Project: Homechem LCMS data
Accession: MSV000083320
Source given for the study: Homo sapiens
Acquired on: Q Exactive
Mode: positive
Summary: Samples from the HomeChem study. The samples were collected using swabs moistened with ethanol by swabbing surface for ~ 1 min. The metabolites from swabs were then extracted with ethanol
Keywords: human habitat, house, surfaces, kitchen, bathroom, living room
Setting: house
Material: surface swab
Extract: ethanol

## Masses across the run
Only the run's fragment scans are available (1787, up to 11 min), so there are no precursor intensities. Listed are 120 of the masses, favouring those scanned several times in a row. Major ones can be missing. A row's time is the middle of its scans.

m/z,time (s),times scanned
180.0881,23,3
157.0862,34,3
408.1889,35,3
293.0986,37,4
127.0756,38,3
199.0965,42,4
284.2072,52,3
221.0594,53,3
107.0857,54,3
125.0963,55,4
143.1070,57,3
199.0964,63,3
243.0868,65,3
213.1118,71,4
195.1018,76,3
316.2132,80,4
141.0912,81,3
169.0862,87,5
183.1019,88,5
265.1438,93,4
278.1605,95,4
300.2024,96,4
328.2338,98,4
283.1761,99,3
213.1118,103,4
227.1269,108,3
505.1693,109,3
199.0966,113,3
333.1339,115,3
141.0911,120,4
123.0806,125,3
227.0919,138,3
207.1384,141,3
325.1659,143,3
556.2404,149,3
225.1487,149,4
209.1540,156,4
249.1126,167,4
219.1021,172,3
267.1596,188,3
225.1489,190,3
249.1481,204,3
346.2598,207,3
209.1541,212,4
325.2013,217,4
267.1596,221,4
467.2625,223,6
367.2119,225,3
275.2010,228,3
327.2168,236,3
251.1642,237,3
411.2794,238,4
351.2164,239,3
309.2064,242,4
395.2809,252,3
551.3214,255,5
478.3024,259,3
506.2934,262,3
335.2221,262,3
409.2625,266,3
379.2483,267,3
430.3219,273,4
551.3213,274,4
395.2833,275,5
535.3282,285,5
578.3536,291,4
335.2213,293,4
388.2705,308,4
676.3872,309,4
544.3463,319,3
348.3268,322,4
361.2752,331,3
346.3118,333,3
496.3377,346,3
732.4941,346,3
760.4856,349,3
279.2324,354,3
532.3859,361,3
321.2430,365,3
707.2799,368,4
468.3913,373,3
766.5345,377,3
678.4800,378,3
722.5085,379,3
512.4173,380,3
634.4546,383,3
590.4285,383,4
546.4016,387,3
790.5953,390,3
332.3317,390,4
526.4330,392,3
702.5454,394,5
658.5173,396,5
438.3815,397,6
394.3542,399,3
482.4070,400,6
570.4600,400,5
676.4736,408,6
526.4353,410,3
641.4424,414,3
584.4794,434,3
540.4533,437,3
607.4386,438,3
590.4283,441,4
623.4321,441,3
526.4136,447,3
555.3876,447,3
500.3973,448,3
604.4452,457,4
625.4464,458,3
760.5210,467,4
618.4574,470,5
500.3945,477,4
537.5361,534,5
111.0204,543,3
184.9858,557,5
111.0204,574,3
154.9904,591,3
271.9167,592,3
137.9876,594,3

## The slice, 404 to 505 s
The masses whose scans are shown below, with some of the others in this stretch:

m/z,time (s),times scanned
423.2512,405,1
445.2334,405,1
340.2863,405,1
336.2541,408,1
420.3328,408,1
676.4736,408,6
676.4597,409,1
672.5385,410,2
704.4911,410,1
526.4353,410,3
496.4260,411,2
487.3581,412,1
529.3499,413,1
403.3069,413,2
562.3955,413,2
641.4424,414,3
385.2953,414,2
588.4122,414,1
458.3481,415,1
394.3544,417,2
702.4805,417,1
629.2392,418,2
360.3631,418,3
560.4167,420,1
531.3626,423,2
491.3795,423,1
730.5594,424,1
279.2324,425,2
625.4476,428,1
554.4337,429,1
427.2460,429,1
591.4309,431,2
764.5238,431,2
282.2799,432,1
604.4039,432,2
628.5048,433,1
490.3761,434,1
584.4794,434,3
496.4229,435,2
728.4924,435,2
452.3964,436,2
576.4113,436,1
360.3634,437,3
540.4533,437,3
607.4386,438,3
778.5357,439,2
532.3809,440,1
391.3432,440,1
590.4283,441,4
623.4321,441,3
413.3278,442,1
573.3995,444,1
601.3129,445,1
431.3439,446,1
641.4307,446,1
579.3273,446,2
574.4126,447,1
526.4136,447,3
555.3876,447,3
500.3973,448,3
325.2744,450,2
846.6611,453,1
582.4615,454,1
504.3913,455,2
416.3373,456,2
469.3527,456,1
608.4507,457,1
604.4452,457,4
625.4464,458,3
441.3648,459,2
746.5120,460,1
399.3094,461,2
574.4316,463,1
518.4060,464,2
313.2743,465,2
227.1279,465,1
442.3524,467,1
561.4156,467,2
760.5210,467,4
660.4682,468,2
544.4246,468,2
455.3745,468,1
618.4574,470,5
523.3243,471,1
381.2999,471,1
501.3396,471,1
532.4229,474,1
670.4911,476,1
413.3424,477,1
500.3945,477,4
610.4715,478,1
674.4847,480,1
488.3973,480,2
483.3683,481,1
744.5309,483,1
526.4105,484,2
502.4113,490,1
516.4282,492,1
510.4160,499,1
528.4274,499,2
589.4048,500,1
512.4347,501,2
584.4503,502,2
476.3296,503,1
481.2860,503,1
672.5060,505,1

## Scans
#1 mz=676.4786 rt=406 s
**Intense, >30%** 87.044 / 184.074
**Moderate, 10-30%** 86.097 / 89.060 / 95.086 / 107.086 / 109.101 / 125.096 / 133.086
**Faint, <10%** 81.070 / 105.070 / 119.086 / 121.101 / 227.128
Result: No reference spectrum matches. Ranked ion formulas (unconfirmed): C39H66NO8+ 0.73. Assuming C39H66NO8+: fragment formulas: 227.128 C12H19O4+, 119.086 C9H11+, 109.101 C8H13+, 107.086 C8H11+, 105.070 C8H9+, 95.086 C7H11+, 87.044 C4H7O2+, 86.097 C5H12N+, 81.070 C6H9+.

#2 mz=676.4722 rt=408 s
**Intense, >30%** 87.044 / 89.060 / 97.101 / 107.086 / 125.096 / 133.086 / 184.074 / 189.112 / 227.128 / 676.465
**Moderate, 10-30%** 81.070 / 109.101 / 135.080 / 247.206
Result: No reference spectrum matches. Formula: undetermined. Small ions: 109.101 C8H13+, 107.086 C8H11+, 97.101 C7H13+, 89.060 C4H9O2+, 87.044 C4H7O2+, 81.070 C6H9+.

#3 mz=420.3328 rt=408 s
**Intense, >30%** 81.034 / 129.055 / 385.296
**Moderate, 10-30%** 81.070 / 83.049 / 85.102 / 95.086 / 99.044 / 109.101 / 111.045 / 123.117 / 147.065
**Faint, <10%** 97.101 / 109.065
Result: Tentatively Span 40, CCCCCCCCCCCCCCCC(=O)OCC(O)C1OCC(O)C1O or a related isomer (C22H42O6, [M+NH4]+). Class: Fatty Acyls.
Annotated peaks: 81.034: C5H5O+; 81.070: C6H9+; 83.049: C5H7O+; 85.102: C6H13+; 95.086: C7H11+; 97.101: C7H13+; 99.044: C5H7O2+; 109.065: C7H9O+; 109.101: C8H13+; 111.045: C6H7O2+; 123.117: C9H15+; 129.055: C6H9O3+; 147.065: C6H11O4+; 385.296: C22H41O5+ loss of H2O + NH3

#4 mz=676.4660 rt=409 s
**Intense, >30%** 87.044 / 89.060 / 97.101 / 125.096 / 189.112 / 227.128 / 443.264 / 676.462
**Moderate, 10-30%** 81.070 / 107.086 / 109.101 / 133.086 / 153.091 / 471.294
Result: Ion C35H66NO11+, likely [M+NH4]+ of C35H62O11; structure open. A better scan would help confirm this.
Ranked candidates for C35H62O11 [M+NH4]+: CCCCCCCCCc1ccc(OCCOCCOCCOCCOCCOCCOCCOCCOCCOC(C)=O)cc1 0.44; something else 0.56
Annotated peaks: 81.070: C6H9+; 87.044: C4H7O2+; 89.060: C4H9O2+; 97.101: C7H13+; 107.086: C8H11+; 109.101: C8H13+; 153.091: C9H13O2+; 189.112: C9H17O4+; 227.128: C12H19O4+; 443.264: C23H39O8+; 676.462: C35H66NO11+ (precursor)

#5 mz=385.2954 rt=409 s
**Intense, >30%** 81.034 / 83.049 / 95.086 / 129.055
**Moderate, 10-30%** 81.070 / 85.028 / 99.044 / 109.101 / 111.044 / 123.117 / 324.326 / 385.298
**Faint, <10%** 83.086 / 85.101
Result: Tentatively Span 40, CCCCCCCCCCCCCCCC(=O)OCC(O)C1OCC(O)C1O or a related isomer (C22H42O6, [M+H-H2O]+).
Annotated peaks: 81.034: C5H5O+; 81.070: C6H9+; 83.049: C5H7O+; 83.086: C6H11+; 85.028: C4H5O2+; 85.101: C6H13+; 95.086: C7H11+; 99.044: C5H7O2+; 109.101: C8H13+; 111.044: C6H7O2+; 123.117: C9H15+; 129.055: C6H9O3+; 385.298: C22H41O5+ (precursor)

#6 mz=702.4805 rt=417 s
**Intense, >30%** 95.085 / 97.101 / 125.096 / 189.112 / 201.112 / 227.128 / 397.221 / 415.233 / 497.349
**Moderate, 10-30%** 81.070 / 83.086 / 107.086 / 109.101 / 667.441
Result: Best ion formula, uncertain: C37H68NO11+.
Annotated peaks: 81.070: C6H9+; 83.086: C6H11+; 95.085: C7H11+; 97.101: C7H13+; 107.086: C8H11+; 109.101: C8H13+; 189.112: C9H17O4+; 201.112: C10H17O4+; 227.128: C12H19O4+; 415.233: C21H35O8+; 497.349: C28H49O7+; 667.441: C37H63O10+ loss of H2O + NH3

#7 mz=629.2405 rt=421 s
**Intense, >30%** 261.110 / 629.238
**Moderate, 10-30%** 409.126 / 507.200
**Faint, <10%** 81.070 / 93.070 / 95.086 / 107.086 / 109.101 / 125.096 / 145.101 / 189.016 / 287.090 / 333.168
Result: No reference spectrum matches. Formula: undetermined. Small ions: 145.101 C11H13+, 109.101 C8H13+, 107.086 C8H11+, 95.086 C7H11+, 93.070 C7H9+, 81.070 C6H9+.

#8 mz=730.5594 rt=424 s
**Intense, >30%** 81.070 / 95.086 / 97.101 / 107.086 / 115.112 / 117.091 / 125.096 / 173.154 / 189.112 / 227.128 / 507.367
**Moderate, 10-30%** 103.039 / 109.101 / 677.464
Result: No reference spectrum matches. Formula: undetermined. Small ions: 173.154 C10H21O2+, 117.091 C6H13O2+, 115.112 C7H15O+, 109.101 C8H13+, 107.086 C8H11+, 103.039 C4H7O3+, 97.101 C7H13+, 95.086 C7H11+, 81.070 C6H9+.

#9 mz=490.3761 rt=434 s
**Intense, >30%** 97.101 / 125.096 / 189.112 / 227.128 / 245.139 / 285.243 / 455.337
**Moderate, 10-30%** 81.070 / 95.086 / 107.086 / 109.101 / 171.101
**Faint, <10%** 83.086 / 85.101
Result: Best ion formula, uncertain: C26H52NO7+.
Annotated peaks: 81.070: C6H9+; 83.086: C6H11+; 85.101: C6H13+; 95.086: C7H11+; 97.101: C7H13+; 107.086: C8H11+; 109.101: C8H13+; 171.101: C9H15O3+; 189.112: C9H17O4+; 227.128: C12H19O4+; 245.139: C12H21O5+; 285.243: C17H33O3+; 455.337: C26H47O6+ loss of H2O + NH3

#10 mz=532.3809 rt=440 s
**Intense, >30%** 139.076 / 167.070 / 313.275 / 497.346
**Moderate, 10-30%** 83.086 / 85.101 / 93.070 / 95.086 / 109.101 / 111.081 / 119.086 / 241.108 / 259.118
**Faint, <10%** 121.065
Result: Best ion formula, uncertain: C26H55NNaO8+. This ion alone may not settle the call.
Annotated peaks: 83.086: C6H11+; 85.101: C6H13+; 93.070: C7H9+; 95.086: C7H11+; 109.101: C8H13+; 111.081: C7H11O+; 119.086: C9H11+; 121.065: C8H9O+; 139.076: C8H11O2+; 167.070: C9H11O3+; 241.108: C12H17O5+; 259.118: C12H19O6+; 313.275: C19H37O3+

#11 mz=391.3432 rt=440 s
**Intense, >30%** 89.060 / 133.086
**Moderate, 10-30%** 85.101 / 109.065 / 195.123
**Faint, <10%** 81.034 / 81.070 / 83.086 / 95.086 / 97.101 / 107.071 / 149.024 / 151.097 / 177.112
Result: Tentatively 2-[2-[2-(2-tetradecoxyethoxy)ethoxy]ethoxy]ethanol, CCCCCCCCCCCCCCOCCOCCOCCOCCO or a related isomer (C22H46O5, [M+H]+). Class: Organooxygen compounds.
Annotated peaks: 81.034: C5H5O+; 81.070: C6H9+; 83.086: C6H11+; 85.101: C6H13+; 95.086: C7H11+; 97.101: C7H13+; 107.071: C4H11O3+; 109.065: C7H9O+; 151.097: C6H15O4+; 195.123: C8H19O5+

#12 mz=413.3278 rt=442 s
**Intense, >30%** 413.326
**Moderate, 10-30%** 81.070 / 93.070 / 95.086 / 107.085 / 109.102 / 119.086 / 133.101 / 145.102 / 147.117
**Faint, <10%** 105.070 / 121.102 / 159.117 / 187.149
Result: The ion is best explained as C24H45O5+.
Annotated peaks: 81.070: C6H9+; 93.070: C7H9+; 95.086: C7H11+; 105.070: C8H9+; 107.085: C8H11+; 109.102: C8H13+; 119.086: C9H11+; 145.102: C11H13+; 147.117: C11H15+; 159.117: C12H15+; 187.149: C14H19+; 413.326: C24H45O5+ (precursor)

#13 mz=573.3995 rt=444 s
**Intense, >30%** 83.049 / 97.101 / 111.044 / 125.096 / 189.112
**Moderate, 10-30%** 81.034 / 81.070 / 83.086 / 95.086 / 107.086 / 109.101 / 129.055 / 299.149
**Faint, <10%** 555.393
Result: Ion C31H57O9+, likely [M+H]+ of C31H56O9; structure open.
Annotated peaks: 81.034: C5H5O+; 81.070: C6H9+; 83.049: C5H7O+; 83.086: C6H11+; 95.086: C7H11+; 97.101: C7H13+; 107.086: C8H11+; 109.101: C8H13+; 111.044: C6H7O2+; 129.055: C6H9O3+; 189.112: C9H17O4+; 299.149: C15H23O6+

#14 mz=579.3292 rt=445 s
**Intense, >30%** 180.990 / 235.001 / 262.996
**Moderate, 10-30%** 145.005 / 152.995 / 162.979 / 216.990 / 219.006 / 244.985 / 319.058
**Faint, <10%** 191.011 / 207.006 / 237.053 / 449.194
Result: Ion C28H52O10P+, likely [M+H]+ of C28H51O10P; structure open.
Ranked candidates for C28H51O10P [M+H]+: CCCCOC(=O)CC(C(=O)OCCCC)P(=O)(OCCCC)C(CC(=O)OCCCC)C(=O)OCCCC (in silico) 0.18; something else 0.82
Annotated peaks: 145.005: C5H6O3P+; 152.995: C3H6O5P+; 162.979: C4H4O5P+; 180.990: C4H6O6P+; 191.011: C6H8O5P+; 207.006: C6H8O6P+; 216.990: C7H6O6P+; 219.006: C7H8O6P+; 235.001: C7H8O7P+; 237.053: C8H14O6P+; 244.985: C8H6O7P+; 262.996: C8H8O8P+; 449.194: C20H34O9P+

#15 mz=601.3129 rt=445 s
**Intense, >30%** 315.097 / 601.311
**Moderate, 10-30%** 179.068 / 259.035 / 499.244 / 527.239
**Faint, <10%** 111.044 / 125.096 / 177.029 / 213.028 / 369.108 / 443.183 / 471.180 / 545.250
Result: Ion C28H51NaO10P+, likely [M+Na]+ of C28H51O10P; structure open. A better scan would help confirm this.
Annotated peaks: 111.044: C6H7O2+; 177.029: C4H11NaO4P+; 179.068: C8H12NaO3+; 213.028: C7H11NaO4P+; 259.035: C8H13NaO6P+; 315.097: C12H21NaO6P+; 369.108: C15H23NaO7P+; 499.244: C23H41NaO8P+; 527.239: C24H41NaO9P+ loss of C4H10O; 545.250: C24H43NaO10P+ loss of C4H8; 601.311: C28H51NaO10P+ (precursor)

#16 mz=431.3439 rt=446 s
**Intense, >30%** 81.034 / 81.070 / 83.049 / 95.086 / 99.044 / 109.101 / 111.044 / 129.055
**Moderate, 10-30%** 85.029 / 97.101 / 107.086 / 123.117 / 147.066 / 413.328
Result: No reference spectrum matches. Formula: undetermined. Small ions: 147.066 C6H11O4+, 129.055 C6H9O3+, 123.117 C9H15+, 111.044 C6H7O2+, 109.101 C8H13+, 107.086 C8H11+, 99.044 C5H7O2+, 97.101 C7H13+, 95.086 C7H11+, 85.029 C4H5O2+, 83.049 C5H7O+, 81.070 C6H9+, 81.034 C5H5O+.

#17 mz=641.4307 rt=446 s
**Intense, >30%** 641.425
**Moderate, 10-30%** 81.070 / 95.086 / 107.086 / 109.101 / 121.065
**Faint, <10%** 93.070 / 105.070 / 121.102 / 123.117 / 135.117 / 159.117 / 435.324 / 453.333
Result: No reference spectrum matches. Formula: undetermined. Small ions: 159.117 C12H15+, 135.117 C10H15+, 123.117 C9H15+, 121.065 C8H9O+, 109.101 C8H13+, 107.086 C8H11+, 105.070 C8H9+, 95.086 C7H11+, 93.070 C7H9+, 81.070 C6H9+.

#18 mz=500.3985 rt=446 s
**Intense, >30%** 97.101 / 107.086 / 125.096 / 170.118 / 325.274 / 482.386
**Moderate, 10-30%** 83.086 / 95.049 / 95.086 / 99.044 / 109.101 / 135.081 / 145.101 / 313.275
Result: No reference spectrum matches. Formula: undetermined. Small ions: 170.118 C9H16NO2+, 145.101 C11H13+, 109.101 C8H13+, 107.086 C8H11+, 99.044 C5H7O2+, 97.101 C7H13+, 95.086 C7H11+, 95.049 C6H7O+, 83.086 C6H11+.

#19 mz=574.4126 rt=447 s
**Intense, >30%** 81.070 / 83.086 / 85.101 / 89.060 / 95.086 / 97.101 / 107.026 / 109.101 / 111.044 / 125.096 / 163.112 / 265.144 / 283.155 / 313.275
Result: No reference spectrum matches. Formula: undetermined. Small ions: 163.112 C11H15O+, 111.044 C6H7O2+, 109.101 C8H13+, 97.101 C7H13+, 95.086 C7H11+, 89.060 C4H9O2+, 85.101 C6H13+, 83.086 C6H11+, 81.070 C6H9+.

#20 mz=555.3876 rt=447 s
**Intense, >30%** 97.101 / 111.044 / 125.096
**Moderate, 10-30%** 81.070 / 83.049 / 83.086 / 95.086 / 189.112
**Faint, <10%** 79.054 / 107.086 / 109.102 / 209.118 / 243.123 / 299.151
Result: Comes out with scan 13, and together they fit one molecule, C31H56O9, as [M+H]+ there and [M+H-H2O]+ here. Going by this scan only: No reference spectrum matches. Formula: undetermined. Small ions: 111.044 C6H7O2+, 109.102 C8H13+, 107.086 C8H11+, 97.101 C7H13+, 95.086 C7H11+, 83.086 C6H11+, 83.049 C5H7O+, 81.070 C6H9+, 79.054 C6H7+.

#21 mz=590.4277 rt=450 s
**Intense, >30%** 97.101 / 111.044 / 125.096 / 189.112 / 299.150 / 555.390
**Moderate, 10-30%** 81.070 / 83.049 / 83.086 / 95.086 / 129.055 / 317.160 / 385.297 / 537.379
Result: Appears at about the same time as scan 13, and the two masses fit one molecule, C31H56O9, as [M+H]+ there and [M+NH4]+ here. That would make the ion C31H60NO9+.
Annotated peaks: 81.070: C6H9+; 83.049: C5H7O+; 83.086: C6H11+; 95.086: C7H11+; 97.101: C7H13+; 111.044: C6H7O2+; 129.055: C6H9O3+; 189.112: C9H17O4+; 299.150: C15H23O6+; 317.160: C15H25O7+; 537.379: C31H53O7+ loss of 2 H2O + NH3; 555.390: C31H55O8+ loss of H2O + NH3

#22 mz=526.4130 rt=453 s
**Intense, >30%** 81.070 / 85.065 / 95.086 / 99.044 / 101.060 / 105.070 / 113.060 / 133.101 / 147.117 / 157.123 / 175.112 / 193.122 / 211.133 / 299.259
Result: Ion C30H56NO6+, likely [M+NH4]+ of C30H52O6; structure open.
Annotated peaks: 81.070: C6H9+; 85.065: C5H9O+; 95.086: C7H11+; 99.044: C5H7O2+; 101.060: C5H9O2+; 105.070: C8H9+; 113.060: C6H9O2+; 147.117: C11H15+; 157.123: C9H17O2+; 175.112: C12H15O+; 193.122: C12H17O2+; 211.133: C12H19O3+; 299.259: C18H35O3+

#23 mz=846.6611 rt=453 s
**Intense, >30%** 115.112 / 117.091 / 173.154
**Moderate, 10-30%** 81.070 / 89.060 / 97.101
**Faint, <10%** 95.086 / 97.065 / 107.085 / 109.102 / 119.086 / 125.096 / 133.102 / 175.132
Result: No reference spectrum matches. Formula: undetermined. Small ions: 173.154 C10H21O2+, 117.091 C6H13O2+, 115.112 C7H15O+, 109.102 C8H13+, 107.085 C8H11+, 97.101 C7H13+, 97.065 C6H9O+, 95.086 C7H11+, 89.060 C4H9O2+, 81.070 C6H9+.

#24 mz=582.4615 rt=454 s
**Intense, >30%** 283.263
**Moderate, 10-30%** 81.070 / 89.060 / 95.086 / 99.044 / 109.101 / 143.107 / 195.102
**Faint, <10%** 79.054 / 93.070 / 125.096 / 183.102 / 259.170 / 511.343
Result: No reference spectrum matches. Formula: undetermined. Small ions: 143.107 C8H15O2+, 109.101 C8H13+, 99.044 C5H7O2+, 95.086 C7H11+, 93.070 C7H9+, 89.060 C4H9O2+, 81.070 C6H9+, 79.054 C6H7+.

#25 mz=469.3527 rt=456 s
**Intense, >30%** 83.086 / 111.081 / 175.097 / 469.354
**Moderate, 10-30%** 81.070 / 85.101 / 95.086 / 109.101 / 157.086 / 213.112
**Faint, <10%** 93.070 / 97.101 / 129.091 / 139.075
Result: Best ion formula, uncertain: C27H49O6+.
Annotated peaks: 81.070: C6H9+; 83.086: C6H11+; 85.101: C6H13+; 93.070: C7H9+; 95.086: C7H11+; 97.101: C7H13+; 109.101: C8H13+; 111.081: C7H11O+; 129.091: C7H13O2+; 139.075: C8H11O2+; 157.086: C8H13O3+; 175.097: C8H15O4+; 213.112: C11H17O4+; 469.354: C27H49O6+ (precursor)

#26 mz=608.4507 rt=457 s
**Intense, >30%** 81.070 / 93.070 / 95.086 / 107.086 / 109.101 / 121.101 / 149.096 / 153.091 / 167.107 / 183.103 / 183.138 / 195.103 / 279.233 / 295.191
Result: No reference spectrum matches. Formula: undetermined. Small ions: 167.107 C10H15O2+, 153.091 C9H13O2+, 149.096 C10H13O+, 109.101 C8H13+, 107.086 C8H11+, 95.086 C7H11+, 93.070 C7H9+, 81.070 C6H9+.

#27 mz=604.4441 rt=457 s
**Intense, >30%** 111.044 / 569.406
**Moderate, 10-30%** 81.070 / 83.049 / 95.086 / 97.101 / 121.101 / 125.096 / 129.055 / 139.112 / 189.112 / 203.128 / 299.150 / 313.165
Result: Ion C32H62NO9+, likely [M+NH4]+ of C32H58O9; structure open.
Annotated peaks: 81.070: C6H9+; 83.049: C5H7O+; 95.086: C7H11+; 97.101: C7H13+; 111.044: C6H7O2+; 129.055: C6H9O3+; 139.112: C9H15O+; 189.112: C9H17O4+; 203.128: C10H19O4+; 299.150: C15H23O6+; 313.165: C16H25O6+; 569.406: C32H57O8+ loss of H2O + NH3

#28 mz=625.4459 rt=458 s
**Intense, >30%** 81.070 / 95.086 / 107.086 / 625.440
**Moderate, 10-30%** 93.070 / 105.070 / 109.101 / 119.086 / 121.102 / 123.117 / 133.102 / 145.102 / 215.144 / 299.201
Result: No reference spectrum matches. Ranked ion formulas (unconfirmed): C39H61O6+ 0.69; C37H62NaO6+ 0.12. If right, neutral C39H60O6, [M+H]+. Assuming C39H61O6+: fragment formulas: 299.201 C20H27O2+, 215.144 C15H19O+, 145.102 C11H13+, 123.117 C9H15+, 119.086 C9H11+, 109.101 C8H13+, 107.086 C8H11+, 105.070 C8H9+, 95.086 C7H11+, 93.070 C7H9+, 81.070 C6H9+.

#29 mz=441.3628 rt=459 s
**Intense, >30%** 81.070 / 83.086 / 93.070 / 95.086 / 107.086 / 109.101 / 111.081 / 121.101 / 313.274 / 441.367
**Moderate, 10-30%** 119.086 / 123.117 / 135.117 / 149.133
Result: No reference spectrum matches. Formula: undetermined. Small ions: 149.133 C11H17+, 135.117 C10H15+, 123.117 C9H15+, 119.086 C9H11+, 111.081 C7H11O+, 109.101 C8H13+, 107.086 C8H11+, 95.086 C7H11+, 93.070 C7H9+, 83.086 C6H11+, 81.070 C6H9+.

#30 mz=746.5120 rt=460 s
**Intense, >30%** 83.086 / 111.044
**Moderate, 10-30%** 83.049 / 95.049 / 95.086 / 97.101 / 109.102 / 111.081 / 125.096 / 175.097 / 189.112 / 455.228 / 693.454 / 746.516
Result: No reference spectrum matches. Ranked ion formulas (unconfirmed): C43H73NO7P+ 0.50. If right, neutral C43H72NO7P, [M+H]+. Assuming C43H73NO7P+: assigned product ions: 189.112 C9H17O4+, 175.097 C8H15O4+, 111.081 C7H11O+, 111.044 C6H7O2+, 109.102 C8H13+, 97.101 C7H13+, 95.086 C7H11+, 95.049 C6H7O+, 83.086 C6H11+, 83.049 C5H7O+.

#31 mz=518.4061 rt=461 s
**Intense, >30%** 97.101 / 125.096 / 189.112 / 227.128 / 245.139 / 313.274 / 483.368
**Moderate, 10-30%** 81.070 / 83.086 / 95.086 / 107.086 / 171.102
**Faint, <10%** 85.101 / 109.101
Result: Best ion formula, uncertain: C28H56NO7+.
Annotated peaks: 81.070: C6H9+; 83.086: C6H11+; 85.101: C6H13+; 95.086: C7H11+; 97.101: C7H13+; 107.086: C8H11+; 109.101: C8H13+; 171.102: C9H15O3+; 189.112: C9H17O4+; 227.128: C12H19O4+; 245.139: C12H21O5+; 313.274: C19H37O3+; 483.368: C28H51O6+ loss of H2O + NH3

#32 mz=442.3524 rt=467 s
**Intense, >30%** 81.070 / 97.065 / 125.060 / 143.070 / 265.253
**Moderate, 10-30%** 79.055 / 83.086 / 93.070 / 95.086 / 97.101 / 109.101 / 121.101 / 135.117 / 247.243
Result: Ion C25H48NO5+, likely [M+NH4]+ of C25H44O5; structure open.
Annotated peaks: 79.055: C6H7+; 81.070: C6H9+; 83.086: C6H11+; 93.070: C7H9+; 95.086: C7H11+; 97.065: C6H9O+; 97.101: C7H13+; 109.101: C8H13+; 125.060: C7H9O2+; 135.117: C10H15+; 143.070: C7H11O3+; 247.243: C18H31+; 265.253: C18H33O+

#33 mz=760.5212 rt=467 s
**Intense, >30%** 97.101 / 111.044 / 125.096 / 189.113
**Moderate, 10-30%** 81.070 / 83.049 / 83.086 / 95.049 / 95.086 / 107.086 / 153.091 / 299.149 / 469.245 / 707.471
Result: Ion C40H74NO12+, likely [M+NH4]+ of C40H70O12; structure open.
Annotated peaks: 81.070: C6H9+; 83.049: C5H7O+; 83.086: C6H11+; 95.049: C6H7O+; 95.086: C7H11+; 97.101: C7H13+; 107.086: C8H11+; 111.044: C6H7O2+; 153.091: C9H13O2+; 189.113: C9H17O4+; 299.149: C15H23O6+

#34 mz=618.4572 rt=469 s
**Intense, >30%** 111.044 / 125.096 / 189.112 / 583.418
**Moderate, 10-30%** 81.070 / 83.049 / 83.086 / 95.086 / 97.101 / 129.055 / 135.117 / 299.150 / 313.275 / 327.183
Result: Ion C33H64NO9+, likely [M+NH4]+ of C33H60O9; structure open.
Annotated peaks: 81.070: C6H9+; 83.049: C5H7O+; 83.086: C6H11+; 95.086: C7H11+; 97.101: C7H13+; 111.044: C6H7O2+; 129.055: C6H9O3+; 135.117: C10H15+; 189.112: C9H17O4+; 299.150: C15H23O6+; 313.275: C19H37O3+; 327.183: C20H25NO3+•

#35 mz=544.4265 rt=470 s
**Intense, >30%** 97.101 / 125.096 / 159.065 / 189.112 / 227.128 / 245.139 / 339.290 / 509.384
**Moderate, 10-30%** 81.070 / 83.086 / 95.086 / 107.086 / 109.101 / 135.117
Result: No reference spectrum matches. Formula: undetermined. Small ions: 159.065 C7H11O4+, 135.117 C10H15+, 109.101 C8H13+, 107.086 C8H11+, 97.101 C7H13+, 95.086 C7H11+, 83.086 C6H11+, 81.070 C6H9+.

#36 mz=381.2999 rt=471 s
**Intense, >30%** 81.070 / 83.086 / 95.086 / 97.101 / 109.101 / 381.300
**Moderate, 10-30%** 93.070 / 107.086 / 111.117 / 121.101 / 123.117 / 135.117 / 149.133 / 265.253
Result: The ion is C23H41O4+. Class: Glycerolipids.
Annotated peaks: 81.070: C6H9+; 83.086: C6H11+; 93.070: C7H9+; 95.086: C7H11+; 97.101: C7H13+; 107.086: C8H11+; 109.101: C8H13+; 111.117: C8H15+; 123.117: C9H15+; 135.117: C10H15+; 149.133: C11H17+; 265.253: C18H33O+; 381.300: C23H41O4+ (precursor)

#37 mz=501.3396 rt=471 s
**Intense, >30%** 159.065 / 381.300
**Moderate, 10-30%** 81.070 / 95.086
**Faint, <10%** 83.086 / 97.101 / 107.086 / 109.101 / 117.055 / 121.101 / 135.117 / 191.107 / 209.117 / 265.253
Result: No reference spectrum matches. Formula: undetermined. Small ions: 159.065 C7H11O4+, 135.117 C10H15+, 109.101 C8H13+, 107.086 C8H11+, 97.101 C7H13+, 95.086 C7H11+, 83.086 C6H11+, 81.070 C6H9+.

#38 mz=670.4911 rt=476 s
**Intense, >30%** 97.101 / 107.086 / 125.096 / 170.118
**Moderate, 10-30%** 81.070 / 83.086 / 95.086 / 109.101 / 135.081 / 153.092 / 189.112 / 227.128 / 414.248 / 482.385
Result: Ion C37H68NO9+, likely [M+H]+ of C37H67NO9; structure open. Class: Glycerolipids.
Annotated peaks: 81.070: C6H9+; 83.086: C6H11+; 95.086: C7H11+; 97.101: C7H13+; 107.086: C8H11+; 109.101: C8H13+; 153.092: C9H13O2+; 170.118: C9H16NO2+; 189.112: C9H17O4+; 227.128: C12H19O4+; 414.248: C21H36NO7+; 482.385: C28H52NO5+

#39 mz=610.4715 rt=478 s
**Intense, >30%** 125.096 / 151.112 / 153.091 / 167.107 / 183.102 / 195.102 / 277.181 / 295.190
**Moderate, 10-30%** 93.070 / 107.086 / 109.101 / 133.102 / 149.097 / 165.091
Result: Best ion formula, uncertain: C35H64NO7+.
Ranked candidates for C35H60O7 [M+NH4]+: CCCCCCCCCCCCC(O)C1CCC(C(O)CCCCC(=O)CC2CCCC(CC3=CC(C)OC3=O)O2)O1 0.20; CCCCCCCCC(O)C1CCC(C2CCC(C(O)CCCCC(=O)CCCCCCCC3=CC(C)OC3=O)O2)O1 0.05; something else 0.75
Annotated peaks: 93.070: C7H9+; 107.086: C8H11+; 109.101: C8H13+; 149.097: C10H13O+; 151.112: C10H15O+; 153.091: C9H13O2+; 165.091: C10H13O2+; 167.107: C10H15O2+; 183.102: C10H15O3+; 195.102: C11H15O3+; 277.181: C17H25O3+

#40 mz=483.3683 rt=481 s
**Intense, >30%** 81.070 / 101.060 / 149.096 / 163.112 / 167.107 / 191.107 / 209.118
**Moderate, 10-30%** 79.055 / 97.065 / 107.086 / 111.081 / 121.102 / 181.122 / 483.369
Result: Best ion formula, uncertain: C28H51O6+. This ion alone may not settle the call.
Annotated peaks: 79.055: C6H7+; 81.070: C6H9+; 97.065: C6H9O+; 101.060: C5H9O2+; 107.086: C8H11+; 111.081: C7H11O+; 149.096: C10H13O+; 163.112: C11H15O+; 167.107: C10H15O2+; 181.122: C11H17O2+; 191.107: C12H15O2+; 209.118: C12H17O3+; 483.369: C28H51O6+ (precursor)

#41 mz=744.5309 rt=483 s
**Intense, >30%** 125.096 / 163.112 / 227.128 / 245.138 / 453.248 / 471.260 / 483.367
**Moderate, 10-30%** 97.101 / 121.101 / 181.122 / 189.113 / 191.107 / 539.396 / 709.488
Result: Best ion formula, uncertain: C40H74NO11+.
Annotated peaks: 97.101: C7H13+; 163.112: C11H15O+; 181.122: C11H17O2+; 189.113: C9H17O4+; 191.107: C12H15O2+; 227.128: C12H19O4+; 245.138: C12H21O5+; 471.260: C24H39O9+; 483.367: C28H51O6+; 539.396: C31H55O7+; 709.488: C40H69O10+ loss of H2O + NH3

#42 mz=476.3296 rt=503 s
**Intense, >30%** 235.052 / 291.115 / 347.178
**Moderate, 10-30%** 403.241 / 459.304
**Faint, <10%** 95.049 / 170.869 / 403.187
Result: [M+NH4]+ of C28H43O3P; best candidate, uncertain: bis(2,4-ditert-butylphenyl) hydrogen phosphite, CC(C)(C)c1ccc(OP(O)Oc2ccc(C(C)(C)C)cc2C(C)(C)C)c(C(C)(C)C)c1. Class: Benzene and substituted derivatives.
Ranked candidates for C28H43O3P [M+NH4]+: bis(2,4-ditert-butylphenyl) hydrogen phosphite, CC(C)(C)c1ccc(OP(O)Oc2ccc(C(C)(C)C)cc2C(C)(C)C)c(C(C)(C)C)c1 0.57; something else 0.43
Annotated peaks: 235.052: C12H12O3P+; 291.115: C16H20O3P+; 347.178: C20H28O3P+; 403.241: C24H36O3P+ loss of C4H11N; 459.304: C28H44O3P+ loss of NH3

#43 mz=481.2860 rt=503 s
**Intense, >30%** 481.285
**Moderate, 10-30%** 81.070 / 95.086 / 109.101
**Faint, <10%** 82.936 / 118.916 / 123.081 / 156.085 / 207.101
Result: Appears at about the same time as scan 42, and together they fit one molecule, C28H43O3P, as [M+NH4]+ there and [M+Na]+ here. That would make the ion C28H43NaO3P+.
Annotated peaks: 81.070: C6H9+; 95.086: C7H11+; 109.101: C8H13+; 481.285: C28H43NaO3P+ (precursor)

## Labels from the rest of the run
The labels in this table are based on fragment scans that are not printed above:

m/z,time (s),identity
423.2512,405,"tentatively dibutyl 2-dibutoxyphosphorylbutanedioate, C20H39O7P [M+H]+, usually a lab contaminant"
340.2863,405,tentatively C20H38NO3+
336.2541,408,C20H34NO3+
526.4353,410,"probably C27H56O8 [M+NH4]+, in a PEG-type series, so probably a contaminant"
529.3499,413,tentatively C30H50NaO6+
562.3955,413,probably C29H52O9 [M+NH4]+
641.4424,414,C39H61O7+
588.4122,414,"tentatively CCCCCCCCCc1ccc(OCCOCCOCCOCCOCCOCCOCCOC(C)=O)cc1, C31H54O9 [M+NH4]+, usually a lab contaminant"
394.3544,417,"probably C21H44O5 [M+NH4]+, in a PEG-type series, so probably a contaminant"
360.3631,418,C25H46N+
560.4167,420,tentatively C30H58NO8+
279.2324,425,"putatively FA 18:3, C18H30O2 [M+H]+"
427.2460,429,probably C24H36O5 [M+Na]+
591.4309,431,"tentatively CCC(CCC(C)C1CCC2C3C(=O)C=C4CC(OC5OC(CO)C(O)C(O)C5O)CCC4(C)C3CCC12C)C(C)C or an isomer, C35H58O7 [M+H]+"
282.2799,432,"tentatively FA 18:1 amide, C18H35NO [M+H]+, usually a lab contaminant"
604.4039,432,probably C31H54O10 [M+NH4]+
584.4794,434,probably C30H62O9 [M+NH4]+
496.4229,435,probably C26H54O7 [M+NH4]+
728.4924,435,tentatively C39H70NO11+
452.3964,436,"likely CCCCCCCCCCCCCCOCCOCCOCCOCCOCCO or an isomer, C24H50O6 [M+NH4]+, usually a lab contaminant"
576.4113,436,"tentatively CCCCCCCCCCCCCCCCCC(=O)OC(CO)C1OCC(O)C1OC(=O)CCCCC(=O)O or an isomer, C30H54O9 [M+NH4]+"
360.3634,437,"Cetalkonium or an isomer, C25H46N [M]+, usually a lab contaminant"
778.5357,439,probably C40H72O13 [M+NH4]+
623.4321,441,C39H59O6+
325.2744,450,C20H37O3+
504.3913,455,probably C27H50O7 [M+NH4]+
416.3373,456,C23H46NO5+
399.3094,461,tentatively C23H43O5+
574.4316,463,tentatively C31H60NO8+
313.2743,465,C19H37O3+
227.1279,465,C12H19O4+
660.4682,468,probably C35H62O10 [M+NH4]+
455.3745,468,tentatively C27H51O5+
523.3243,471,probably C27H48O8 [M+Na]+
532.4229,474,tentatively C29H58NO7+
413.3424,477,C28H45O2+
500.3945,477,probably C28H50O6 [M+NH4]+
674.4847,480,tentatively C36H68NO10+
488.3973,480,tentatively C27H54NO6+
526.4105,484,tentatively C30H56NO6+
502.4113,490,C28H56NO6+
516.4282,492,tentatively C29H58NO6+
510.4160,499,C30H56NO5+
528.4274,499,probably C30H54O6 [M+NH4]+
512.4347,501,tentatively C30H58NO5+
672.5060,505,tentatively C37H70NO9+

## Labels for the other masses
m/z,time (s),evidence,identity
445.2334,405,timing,"probably [M+Na]+ of the molecule that gives 423.2512 (tentatively dibutyl 2-dibutoxyphosphorylbutanedioate), usually a lab contaminant"
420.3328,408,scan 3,"tentatively Span 40 or an isomer, C22H42O6 [M+NH4]+, usually a lab contaminant"
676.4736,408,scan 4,probably C35H62O11 [M+NH4]+
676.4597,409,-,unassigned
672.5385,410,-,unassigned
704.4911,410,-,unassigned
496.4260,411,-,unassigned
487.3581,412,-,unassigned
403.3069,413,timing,"probably [M+H]+ of the molecule that gives 385.2953 (tentatively Span 40 or an isomer), usually a lab contaminant"
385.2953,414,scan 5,"tentatively Span 40 or an isomer, C22H42O6 [M+H-H2O]+, usually a lab contaminant"
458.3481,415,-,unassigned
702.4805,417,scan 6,tentatively C37H68NO11+
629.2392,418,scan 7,unassigned
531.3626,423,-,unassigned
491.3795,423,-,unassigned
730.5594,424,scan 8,unassigned
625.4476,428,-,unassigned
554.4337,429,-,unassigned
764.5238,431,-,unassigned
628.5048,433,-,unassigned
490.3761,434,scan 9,tentatively C26H52NO7+
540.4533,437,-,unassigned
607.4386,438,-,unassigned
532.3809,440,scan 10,tentatively C26H55NNaO8+
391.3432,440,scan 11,"tentatively 2-[2-[2-(2-tetradecoxyethoxy)ethoxy]ethoxy]ethanol or an isomer, C22H46O5 [M+H]+, usually a lab contaminant"
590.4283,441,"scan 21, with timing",probably [M+NH4]+ of the molecule that gives 573.3995 (C31H56O9)
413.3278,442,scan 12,C24H45O5+
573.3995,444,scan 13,probably C31H56O9 [M+H]+
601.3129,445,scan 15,probably C28H51O10P [M+Na]+
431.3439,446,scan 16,unassigned
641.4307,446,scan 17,unassigned
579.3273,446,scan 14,probably C28H51O10P [M+H]+
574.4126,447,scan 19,unassigned
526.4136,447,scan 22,probably C30H52O6 [M+NH4]+
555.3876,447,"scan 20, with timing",probably [M+H-H2O]+ of the molecule that gives 573.3995 (C31H56O9)
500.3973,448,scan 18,unassigned
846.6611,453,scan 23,unassigned
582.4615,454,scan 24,unassigned
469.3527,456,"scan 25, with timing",probably [M+H-H2O]+ of the molecule that gives 504.3913 (C27H50O7)
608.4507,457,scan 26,unassigned
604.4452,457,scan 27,probably C32H58O9 [M+NH4]+
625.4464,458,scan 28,unassigned
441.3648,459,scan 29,unassigned
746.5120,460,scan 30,unassigned
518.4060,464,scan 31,tentatively C28H56NO7+
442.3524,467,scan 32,probably C25H44O5 [M+NH4]+
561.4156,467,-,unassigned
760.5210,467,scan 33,probably C40H70O12 [M+NH4]+
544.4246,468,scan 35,unassigned
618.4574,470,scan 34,probably C33H60O9 [M+NH4]+
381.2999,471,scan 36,C23H41O4+
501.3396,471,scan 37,unassigned
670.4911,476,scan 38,probably C37H67NO9 [M+H]+
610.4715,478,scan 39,tentatively C35H64NO7+
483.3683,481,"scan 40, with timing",probably [M+H]+ of the molecule that gives 500.3945 (C28H50O6)
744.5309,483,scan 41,tentatively C40H74NO11+
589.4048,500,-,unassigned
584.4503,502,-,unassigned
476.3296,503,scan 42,"tentatively bis(2,4-ditert-butylphenyl) hydrogen phosphite, C28H43O3P [M+NH4]+, usually a lab contaminant"
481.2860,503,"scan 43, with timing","probably [M+Na]+ of the molecule that gives 476.3296 (C28H43O3P), usually a lab contaminant"

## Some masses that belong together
- At 405 s, 2 masses probably come from one molecule, tentatively dibutyl 2-dibutoxyphosphorylbutanedioate (C20H39O7P), usually a lab contaminant: 423.2512 [M+H]+ and 445.2334 [M+Na]+.
- At 414 s, 2 masses probably come from one molecule, tentatively Span 40 or an isomer (C22H42O6), usually a lab contaminant: 385.2953 [M+H-H2O]+ and 403.3069 [M+H]+.
- At 444 s, 3 masses probably come from one molecule, C31H56O9: 573.3995 [M+H]+, 590.4283 [M+NH4]+ and 555.3876 [M+H-H2O]+.
- At 455 s, 2 masses probably come from one molecule, C27H50O7: 504.3913 [M+NH4]+ and 469.3527 [M+H-H2O]+.
- At 477 s, 2 masses probably come from one molecule, C28H50O6: 500.3945 [M+NH4]+ and 483.3683 [M+H]+.
- At 503 s, 2 masses probably come from one molecule, tentatively bis(2,4-ditert-butylphenyl) hydrogen phosphite (C28H43O3P), usually a lab contaminant: 476.3296 [M+NH4]+ and 481.2860 [M+Na]+.